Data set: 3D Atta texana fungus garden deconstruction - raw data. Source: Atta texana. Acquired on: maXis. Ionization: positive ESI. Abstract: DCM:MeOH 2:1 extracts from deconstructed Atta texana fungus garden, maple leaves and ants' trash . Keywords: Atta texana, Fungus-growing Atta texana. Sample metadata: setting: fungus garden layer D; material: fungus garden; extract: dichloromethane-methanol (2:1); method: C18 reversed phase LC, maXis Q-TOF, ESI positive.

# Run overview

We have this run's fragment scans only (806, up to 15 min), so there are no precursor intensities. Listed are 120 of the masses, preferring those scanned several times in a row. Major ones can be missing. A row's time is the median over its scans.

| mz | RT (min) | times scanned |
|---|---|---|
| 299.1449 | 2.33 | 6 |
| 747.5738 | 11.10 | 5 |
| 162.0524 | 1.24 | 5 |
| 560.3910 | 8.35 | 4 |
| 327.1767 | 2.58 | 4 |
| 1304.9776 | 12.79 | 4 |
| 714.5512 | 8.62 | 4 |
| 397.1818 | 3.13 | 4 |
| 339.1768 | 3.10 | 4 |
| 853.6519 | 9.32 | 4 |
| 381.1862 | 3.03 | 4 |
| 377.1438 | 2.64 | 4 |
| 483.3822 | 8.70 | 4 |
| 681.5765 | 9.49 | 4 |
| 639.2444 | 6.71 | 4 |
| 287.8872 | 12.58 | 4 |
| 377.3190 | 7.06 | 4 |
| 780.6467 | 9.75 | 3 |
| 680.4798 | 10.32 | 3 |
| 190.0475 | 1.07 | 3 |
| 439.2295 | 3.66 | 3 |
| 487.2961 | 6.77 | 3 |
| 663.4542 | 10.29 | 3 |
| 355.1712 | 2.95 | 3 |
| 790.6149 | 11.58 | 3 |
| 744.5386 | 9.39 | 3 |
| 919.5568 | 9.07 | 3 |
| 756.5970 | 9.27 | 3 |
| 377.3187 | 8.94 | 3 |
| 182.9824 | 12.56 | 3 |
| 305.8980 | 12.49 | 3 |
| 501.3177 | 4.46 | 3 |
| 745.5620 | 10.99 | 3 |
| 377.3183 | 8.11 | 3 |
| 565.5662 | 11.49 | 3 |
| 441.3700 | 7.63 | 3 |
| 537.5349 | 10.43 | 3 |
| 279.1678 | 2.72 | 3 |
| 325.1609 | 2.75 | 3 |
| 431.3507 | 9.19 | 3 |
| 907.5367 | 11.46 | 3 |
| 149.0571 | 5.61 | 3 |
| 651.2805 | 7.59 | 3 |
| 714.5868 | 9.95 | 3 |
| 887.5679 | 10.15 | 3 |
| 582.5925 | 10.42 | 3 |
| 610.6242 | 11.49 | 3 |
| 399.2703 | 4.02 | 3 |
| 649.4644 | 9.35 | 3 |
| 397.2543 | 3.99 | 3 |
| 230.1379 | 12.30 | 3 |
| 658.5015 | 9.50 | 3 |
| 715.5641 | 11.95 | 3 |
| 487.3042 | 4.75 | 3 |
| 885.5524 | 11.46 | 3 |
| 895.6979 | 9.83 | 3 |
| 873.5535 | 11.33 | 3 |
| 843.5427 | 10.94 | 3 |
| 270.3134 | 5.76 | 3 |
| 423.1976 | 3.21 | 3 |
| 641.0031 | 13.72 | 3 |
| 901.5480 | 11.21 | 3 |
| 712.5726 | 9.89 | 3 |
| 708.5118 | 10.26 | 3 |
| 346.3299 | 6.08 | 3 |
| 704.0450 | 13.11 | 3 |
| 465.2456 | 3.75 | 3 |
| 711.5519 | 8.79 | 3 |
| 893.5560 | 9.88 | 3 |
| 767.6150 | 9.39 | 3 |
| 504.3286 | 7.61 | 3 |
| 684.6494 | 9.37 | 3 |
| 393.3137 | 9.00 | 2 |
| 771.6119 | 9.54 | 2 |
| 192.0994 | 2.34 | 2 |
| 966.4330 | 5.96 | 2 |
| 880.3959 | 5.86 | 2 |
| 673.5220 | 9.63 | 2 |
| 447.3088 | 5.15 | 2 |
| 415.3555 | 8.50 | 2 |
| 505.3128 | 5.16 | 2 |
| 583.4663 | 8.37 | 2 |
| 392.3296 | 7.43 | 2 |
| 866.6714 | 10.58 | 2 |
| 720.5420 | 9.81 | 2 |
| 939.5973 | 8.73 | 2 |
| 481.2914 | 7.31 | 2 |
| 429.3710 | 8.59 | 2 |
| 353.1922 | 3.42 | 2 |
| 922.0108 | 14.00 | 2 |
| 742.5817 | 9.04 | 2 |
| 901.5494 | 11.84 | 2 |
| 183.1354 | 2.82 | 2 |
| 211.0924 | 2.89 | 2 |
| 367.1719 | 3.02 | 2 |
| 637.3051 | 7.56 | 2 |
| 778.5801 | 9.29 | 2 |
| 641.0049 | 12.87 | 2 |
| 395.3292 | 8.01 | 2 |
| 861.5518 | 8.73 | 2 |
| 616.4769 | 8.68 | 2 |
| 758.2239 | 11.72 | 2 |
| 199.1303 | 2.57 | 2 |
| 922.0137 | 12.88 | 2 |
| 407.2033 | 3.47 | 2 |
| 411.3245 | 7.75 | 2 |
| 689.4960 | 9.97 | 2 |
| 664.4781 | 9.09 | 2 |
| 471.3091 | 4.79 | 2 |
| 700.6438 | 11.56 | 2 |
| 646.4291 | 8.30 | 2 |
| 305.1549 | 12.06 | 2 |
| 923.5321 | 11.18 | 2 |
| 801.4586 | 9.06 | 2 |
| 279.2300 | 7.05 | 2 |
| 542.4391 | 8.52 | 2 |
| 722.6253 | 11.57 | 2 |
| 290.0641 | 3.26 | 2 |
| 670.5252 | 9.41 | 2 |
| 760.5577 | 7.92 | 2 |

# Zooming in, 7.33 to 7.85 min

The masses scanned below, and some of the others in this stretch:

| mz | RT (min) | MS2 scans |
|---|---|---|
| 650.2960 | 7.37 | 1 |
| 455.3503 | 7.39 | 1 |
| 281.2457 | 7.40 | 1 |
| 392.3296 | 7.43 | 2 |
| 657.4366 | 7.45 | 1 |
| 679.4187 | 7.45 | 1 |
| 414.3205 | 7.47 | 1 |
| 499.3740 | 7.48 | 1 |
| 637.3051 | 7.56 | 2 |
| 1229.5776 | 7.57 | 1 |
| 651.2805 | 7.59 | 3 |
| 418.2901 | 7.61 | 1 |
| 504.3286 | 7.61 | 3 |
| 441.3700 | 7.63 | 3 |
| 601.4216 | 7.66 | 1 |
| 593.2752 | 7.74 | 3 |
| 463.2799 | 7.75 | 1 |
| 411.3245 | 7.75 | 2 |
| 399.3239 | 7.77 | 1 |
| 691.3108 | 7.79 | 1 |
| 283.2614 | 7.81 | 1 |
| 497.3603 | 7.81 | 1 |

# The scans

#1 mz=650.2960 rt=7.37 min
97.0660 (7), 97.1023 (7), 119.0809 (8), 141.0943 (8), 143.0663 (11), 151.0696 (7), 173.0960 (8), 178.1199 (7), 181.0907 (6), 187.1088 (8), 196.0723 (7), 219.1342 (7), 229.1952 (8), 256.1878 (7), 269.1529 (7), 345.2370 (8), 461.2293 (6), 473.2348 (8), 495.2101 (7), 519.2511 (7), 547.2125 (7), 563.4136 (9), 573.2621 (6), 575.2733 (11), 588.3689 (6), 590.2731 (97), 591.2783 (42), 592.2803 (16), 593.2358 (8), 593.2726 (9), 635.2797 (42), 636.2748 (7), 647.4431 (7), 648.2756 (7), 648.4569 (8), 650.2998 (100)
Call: Tentative composition C37H40N5O6+. This scan alone may not settle the call.

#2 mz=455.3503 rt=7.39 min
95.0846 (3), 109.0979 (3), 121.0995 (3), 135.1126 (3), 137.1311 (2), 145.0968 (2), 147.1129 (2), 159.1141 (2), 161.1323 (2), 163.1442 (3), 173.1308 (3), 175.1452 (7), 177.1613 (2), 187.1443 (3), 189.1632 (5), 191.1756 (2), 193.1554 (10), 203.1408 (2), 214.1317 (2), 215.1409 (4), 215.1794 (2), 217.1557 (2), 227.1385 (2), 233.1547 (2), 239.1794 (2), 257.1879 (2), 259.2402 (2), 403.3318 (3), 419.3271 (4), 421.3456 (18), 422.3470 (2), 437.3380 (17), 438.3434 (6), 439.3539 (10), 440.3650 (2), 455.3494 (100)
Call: The ion is C30H47O3+. This scan alone may not settle the call.

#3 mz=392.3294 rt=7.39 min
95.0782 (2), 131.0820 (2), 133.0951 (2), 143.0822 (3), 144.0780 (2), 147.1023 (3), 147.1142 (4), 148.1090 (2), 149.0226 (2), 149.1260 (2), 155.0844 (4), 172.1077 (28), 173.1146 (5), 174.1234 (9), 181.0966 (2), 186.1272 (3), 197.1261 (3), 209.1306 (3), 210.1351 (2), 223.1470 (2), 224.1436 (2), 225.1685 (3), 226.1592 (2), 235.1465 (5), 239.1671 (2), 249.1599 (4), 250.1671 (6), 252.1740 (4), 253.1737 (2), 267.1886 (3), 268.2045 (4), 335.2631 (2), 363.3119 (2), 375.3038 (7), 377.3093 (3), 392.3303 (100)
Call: Tentative composition C28H42N+. This scan alone may not settle the call.

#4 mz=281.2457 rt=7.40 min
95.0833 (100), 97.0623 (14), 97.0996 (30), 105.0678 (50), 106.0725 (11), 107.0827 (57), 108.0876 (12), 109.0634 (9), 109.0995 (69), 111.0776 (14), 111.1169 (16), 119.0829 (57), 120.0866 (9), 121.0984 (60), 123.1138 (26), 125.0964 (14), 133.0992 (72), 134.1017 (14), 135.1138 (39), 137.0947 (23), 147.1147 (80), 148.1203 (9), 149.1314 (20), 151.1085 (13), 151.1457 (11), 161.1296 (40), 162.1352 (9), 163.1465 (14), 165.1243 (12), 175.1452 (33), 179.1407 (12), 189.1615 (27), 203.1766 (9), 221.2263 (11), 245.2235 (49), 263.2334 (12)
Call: Tentative composition C18H33O2+. This scan alone may not settle the call. Much of the strong signal is not assigned to this ion.

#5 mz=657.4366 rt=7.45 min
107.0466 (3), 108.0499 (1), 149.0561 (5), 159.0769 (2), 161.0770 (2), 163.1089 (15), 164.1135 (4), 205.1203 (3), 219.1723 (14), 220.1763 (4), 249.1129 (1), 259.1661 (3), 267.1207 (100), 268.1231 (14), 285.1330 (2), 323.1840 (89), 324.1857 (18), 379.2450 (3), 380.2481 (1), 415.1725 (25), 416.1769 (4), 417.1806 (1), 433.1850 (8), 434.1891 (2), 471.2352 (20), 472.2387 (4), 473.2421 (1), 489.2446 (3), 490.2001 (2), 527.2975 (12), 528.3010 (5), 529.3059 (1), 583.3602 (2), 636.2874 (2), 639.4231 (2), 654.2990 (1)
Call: Tentative composition C39H61O8+. This scan alone may not settle the call.

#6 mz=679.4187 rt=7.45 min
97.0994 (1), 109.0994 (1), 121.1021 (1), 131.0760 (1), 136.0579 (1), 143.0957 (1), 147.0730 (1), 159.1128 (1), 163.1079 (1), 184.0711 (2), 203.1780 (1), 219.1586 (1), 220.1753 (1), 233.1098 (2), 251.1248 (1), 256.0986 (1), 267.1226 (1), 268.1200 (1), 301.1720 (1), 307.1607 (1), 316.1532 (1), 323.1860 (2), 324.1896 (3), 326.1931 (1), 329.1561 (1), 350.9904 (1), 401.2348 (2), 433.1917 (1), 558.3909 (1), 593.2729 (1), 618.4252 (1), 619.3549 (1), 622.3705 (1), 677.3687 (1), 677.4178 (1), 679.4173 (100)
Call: Fragments with one fitting formula: 159.1128 C7H15N2O2+. No formula scored well. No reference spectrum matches.

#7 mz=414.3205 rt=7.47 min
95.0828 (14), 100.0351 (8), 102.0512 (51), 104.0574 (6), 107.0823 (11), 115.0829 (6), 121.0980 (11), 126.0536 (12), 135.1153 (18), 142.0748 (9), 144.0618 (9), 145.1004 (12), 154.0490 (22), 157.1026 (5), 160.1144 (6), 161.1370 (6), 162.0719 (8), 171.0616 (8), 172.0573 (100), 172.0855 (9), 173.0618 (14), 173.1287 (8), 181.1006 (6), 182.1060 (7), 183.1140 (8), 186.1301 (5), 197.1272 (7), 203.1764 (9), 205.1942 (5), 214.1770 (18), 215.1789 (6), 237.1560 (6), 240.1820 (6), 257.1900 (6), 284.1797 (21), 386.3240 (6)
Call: Tentative composition C23H44NO5+. This scan alone may not settle the call.

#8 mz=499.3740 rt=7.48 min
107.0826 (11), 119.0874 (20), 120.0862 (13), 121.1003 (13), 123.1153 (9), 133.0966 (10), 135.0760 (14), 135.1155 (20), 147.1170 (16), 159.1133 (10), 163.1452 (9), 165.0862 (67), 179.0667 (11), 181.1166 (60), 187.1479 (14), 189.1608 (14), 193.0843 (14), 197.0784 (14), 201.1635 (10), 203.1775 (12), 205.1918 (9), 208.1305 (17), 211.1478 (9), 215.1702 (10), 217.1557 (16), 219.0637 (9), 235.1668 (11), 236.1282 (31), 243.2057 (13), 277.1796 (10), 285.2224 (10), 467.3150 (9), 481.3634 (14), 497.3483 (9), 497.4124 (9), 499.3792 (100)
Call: Tentative composition C30H52NaO4+.

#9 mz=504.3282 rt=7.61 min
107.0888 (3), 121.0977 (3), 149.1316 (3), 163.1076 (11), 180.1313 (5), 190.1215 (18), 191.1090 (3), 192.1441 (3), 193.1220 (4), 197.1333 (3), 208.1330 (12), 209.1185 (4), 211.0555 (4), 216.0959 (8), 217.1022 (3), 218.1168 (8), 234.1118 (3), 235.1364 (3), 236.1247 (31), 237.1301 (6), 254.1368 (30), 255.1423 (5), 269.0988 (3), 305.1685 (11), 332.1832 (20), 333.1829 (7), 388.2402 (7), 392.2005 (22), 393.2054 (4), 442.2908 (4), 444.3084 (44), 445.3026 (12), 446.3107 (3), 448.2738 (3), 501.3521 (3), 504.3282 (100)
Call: Tentative composition C27H47NNaO6+.
Fragment ions:
  504.3282 = C27H47NNaO6+ precursor
  444.3084 = C25H43NNaO4+ loss of C2H4O2
  442.2908 = C25H41NNaO4+ loss of C2H6O2
  332.1832 = C17H27NNaO4+
  269.0988 = C11H18NaO6+
  254.1368 = C11H21NNaO4+
  236.1247 = C11H19NNaO3+
  234.1118 = C13H16NO3+
  218.1168 = C13H16NO2+
  208.1330 = C12H18NO2+
  197.1333 = C15H17+
  193.1220 = C12H17O2+
  149.1316 = C11H17+

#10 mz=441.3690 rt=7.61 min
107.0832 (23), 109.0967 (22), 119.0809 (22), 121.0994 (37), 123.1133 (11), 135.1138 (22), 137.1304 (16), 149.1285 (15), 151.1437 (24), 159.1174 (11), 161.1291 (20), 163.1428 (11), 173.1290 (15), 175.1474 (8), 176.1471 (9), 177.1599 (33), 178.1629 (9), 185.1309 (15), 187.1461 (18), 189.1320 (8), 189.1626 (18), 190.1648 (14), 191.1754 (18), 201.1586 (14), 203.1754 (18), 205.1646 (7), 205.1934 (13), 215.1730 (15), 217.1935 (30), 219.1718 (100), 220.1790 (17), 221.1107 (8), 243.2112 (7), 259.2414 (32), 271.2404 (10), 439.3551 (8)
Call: Fragments with one fitting formula: 159.1174 C12H15+, 149.1285 C6H17N2O2+, 119.0809 C4H11N2O2+. No formula scored well. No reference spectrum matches.

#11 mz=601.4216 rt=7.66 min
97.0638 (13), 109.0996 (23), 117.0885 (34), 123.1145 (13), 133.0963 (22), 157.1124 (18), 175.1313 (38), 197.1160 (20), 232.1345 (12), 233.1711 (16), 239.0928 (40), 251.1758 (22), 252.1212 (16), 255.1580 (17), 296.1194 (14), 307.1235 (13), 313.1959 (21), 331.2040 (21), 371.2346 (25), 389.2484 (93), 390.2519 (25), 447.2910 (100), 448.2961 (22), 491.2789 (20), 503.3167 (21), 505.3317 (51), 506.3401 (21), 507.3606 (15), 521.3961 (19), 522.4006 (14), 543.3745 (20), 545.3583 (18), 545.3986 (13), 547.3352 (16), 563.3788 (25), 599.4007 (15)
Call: Tentative composition C40H57O4+. This scan alone may not settle the call.

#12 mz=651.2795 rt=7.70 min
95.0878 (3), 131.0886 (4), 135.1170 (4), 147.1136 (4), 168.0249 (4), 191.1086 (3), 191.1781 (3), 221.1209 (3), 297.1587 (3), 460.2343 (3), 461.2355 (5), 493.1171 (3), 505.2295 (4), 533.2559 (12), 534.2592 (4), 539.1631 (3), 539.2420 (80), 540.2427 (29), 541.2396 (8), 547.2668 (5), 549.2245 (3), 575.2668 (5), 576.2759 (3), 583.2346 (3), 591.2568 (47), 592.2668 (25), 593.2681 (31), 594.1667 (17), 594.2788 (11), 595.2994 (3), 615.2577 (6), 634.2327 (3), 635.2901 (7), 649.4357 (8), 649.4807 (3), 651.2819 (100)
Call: Tentative composition C37H39N4O7+. This scan alone may not settle the call.
Fragment ions:
  651.2819 = C37H39N4O7+ precursor
  615.2577 = C37H35N4O5+ loss of 2 H2O
  591.2568 = C35H35N4O5+ loss of C2H4O2
  575.2668 = C35H35N4O4+ loss of C2H4O3
  549.2245 = C35H33O6+
  533.2559 = C33H33N4O3+
  505.2295 = C36H29N2O+
  147.1136 = C6H15N2O2+
  135.1170 = C10H15+

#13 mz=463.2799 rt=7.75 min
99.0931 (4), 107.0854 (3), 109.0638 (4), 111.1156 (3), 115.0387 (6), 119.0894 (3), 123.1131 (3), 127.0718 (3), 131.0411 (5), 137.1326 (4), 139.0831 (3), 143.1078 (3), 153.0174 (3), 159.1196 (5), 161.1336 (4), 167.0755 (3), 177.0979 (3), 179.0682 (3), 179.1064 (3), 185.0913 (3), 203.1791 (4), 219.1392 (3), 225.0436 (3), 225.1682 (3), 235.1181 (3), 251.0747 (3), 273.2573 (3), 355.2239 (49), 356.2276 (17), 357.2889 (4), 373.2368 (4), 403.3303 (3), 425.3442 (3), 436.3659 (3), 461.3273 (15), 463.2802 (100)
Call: Tentative composition C28H40NaO4+.
Fragment ions:
  463.2802 = C28H40NaO4+ precursor
  373.2368 = C23H33O4+ loss of C5H7Na
  355.2239 = C21H32NaO3+
  273.2573 = C20H33+
  203.1791 = C15H23+
  179.1064 = C11H15O2+
  179.0682 = C8H12NaO3+
  153.0174 = C7H5O4+
  137.1326 = C10H17+
  115.0387 = C5H7O3+
  109.0638 = C7H9O+
  107.0854 = C8H11+
Candidates for C28H40O4 [M+Na]+, with the chance of each:
  Jiangxienone, CC(C)C(C)C=CC(C)C1CCC2C(=CC(=O)OC3(C)CCC=CC3=O)C(=O)CCC21C (0.31)
  other (0.69)

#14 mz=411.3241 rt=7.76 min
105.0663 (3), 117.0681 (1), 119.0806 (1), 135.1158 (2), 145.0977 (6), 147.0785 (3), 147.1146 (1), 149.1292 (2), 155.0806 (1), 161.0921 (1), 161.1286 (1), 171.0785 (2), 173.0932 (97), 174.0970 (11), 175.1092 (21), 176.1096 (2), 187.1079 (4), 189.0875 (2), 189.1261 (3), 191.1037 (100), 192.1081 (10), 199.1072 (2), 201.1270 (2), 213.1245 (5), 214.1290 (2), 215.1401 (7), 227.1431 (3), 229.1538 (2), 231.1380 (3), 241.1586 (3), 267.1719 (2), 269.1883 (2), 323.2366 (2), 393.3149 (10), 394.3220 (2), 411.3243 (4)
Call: The ion is C28H43O2+. This scan alone may not settle the call. Much of the strong signal is not assigned to this ion.

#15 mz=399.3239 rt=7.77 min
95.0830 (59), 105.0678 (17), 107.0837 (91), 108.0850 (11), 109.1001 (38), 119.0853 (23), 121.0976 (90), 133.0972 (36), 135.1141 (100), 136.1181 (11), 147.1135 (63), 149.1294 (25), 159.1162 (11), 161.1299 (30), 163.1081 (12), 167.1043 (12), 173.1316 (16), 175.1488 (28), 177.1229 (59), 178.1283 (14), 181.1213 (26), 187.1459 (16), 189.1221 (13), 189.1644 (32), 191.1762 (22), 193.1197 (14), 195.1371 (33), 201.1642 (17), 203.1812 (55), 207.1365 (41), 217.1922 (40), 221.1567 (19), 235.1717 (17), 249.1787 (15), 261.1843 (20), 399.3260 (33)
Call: The ion is C27H43O2+. This scan alone may not settle the call. Much of the strong signal is not assigned to this ion.

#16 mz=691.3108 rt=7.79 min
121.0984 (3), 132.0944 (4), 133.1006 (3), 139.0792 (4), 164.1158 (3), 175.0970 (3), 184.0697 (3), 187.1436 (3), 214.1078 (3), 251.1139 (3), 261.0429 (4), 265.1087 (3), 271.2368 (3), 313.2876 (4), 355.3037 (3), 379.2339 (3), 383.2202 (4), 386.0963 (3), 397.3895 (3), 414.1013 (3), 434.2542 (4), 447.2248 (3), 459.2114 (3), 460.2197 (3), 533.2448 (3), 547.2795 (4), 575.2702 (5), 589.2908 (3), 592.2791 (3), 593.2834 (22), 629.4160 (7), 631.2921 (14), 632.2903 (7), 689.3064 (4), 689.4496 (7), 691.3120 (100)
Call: Losses from the precursor: C2H4O2 to 631.2921. Fragments with one fitting formula: 133.1006 C10H13+. No formula scored well. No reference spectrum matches.

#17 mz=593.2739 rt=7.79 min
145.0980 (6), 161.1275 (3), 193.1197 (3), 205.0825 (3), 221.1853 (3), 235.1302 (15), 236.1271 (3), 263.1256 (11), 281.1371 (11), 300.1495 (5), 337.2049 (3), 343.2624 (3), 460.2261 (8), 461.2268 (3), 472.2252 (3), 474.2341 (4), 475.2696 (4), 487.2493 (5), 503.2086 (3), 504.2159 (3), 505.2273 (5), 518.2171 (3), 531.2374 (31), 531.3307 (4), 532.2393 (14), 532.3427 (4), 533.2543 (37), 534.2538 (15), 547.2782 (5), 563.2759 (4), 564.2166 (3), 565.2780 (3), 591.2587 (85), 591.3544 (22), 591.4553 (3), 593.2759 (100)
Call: Tentative composition C35H37N4O5+. This scan alone may not settle the call.

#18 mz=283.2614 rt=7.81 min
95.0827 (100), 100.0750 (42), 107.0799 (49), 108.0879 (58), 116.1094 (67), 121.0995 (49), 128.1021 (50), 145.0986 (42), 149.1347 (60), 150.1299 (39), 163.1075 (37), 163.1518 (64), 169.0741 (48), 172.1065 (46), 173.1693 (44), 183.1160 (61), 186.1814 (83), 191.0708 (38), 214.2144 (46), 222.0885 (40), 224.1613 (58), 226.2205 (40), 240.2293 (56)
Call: The ion is C18H35O2+. This scan alone may not settle the call. Much of the strong signal is not assigned to this ion.

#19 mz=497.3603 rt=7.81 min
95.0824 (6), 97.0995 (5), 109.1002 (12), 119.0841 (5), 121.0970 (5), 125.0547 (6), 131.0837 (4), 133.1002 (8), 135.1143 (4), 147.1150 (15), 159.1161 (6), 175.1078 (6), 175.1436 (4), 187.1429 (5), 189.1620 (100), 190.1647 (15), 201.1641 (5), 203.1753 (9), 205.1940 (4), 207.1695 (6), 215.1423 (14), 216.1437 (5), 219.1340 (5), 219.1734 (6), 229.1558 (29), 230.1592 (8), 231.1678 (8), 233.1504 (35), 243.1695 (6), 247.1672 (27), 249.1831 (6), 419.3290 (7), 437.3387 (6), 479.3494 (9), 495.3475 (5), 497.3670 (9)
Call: Tentative composition C32H49O4+.

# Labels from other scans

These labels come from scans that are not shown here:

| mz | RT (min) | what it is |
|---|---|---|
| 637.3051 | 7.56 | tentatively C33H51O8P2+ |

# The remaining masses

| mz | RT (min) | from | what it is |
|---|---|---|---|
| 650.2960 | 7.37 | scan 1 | tentatively C37H40N5O6+ |
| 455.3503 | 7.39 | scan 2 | probably C30H47O3+ |
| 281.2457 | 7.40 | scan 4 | tentatively C18H33O2+ (the spectrum may be mixed) |
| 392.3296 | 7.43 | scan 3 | tentatively C28H42N+ |
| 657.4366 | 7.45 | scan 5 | tentatively C39H61O8+ |
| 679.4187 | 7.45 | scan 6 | unlabelled |
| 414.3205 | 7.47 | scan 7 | tentatively C23H44NO5+ |
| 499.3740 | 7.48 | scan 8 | tentatively C30H52NaO4+ |
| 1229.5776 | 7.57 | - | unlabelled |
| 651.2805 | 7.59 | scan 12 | tentatively C37H39N4O7+ |
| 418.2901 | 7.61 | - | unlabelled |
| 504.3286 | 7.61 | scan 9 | tentatively C27H47NNaO6+ |
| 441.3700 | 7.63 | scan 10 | unlabelled |
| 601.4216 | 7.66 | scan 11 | tentatively C40H57O4+ |
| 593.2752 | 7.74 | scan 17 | tentatively C35H37N4O5+ |
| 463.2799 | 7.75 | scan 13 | tentatively C28H40NaO4+ |
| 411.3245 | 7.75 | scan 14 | probably C28H43O2+ (the spectrum may be mixed) |
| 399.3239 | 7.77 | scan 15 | probably C27H43O2+ (the spectrum may be mixed) |
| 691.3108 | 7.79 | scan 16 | unlabelled |
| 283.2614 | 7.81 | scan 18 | probably C18H35O2+ (the spectrum may be mixed) |
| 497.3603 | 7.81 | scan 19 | tentatively C32H49O4+ |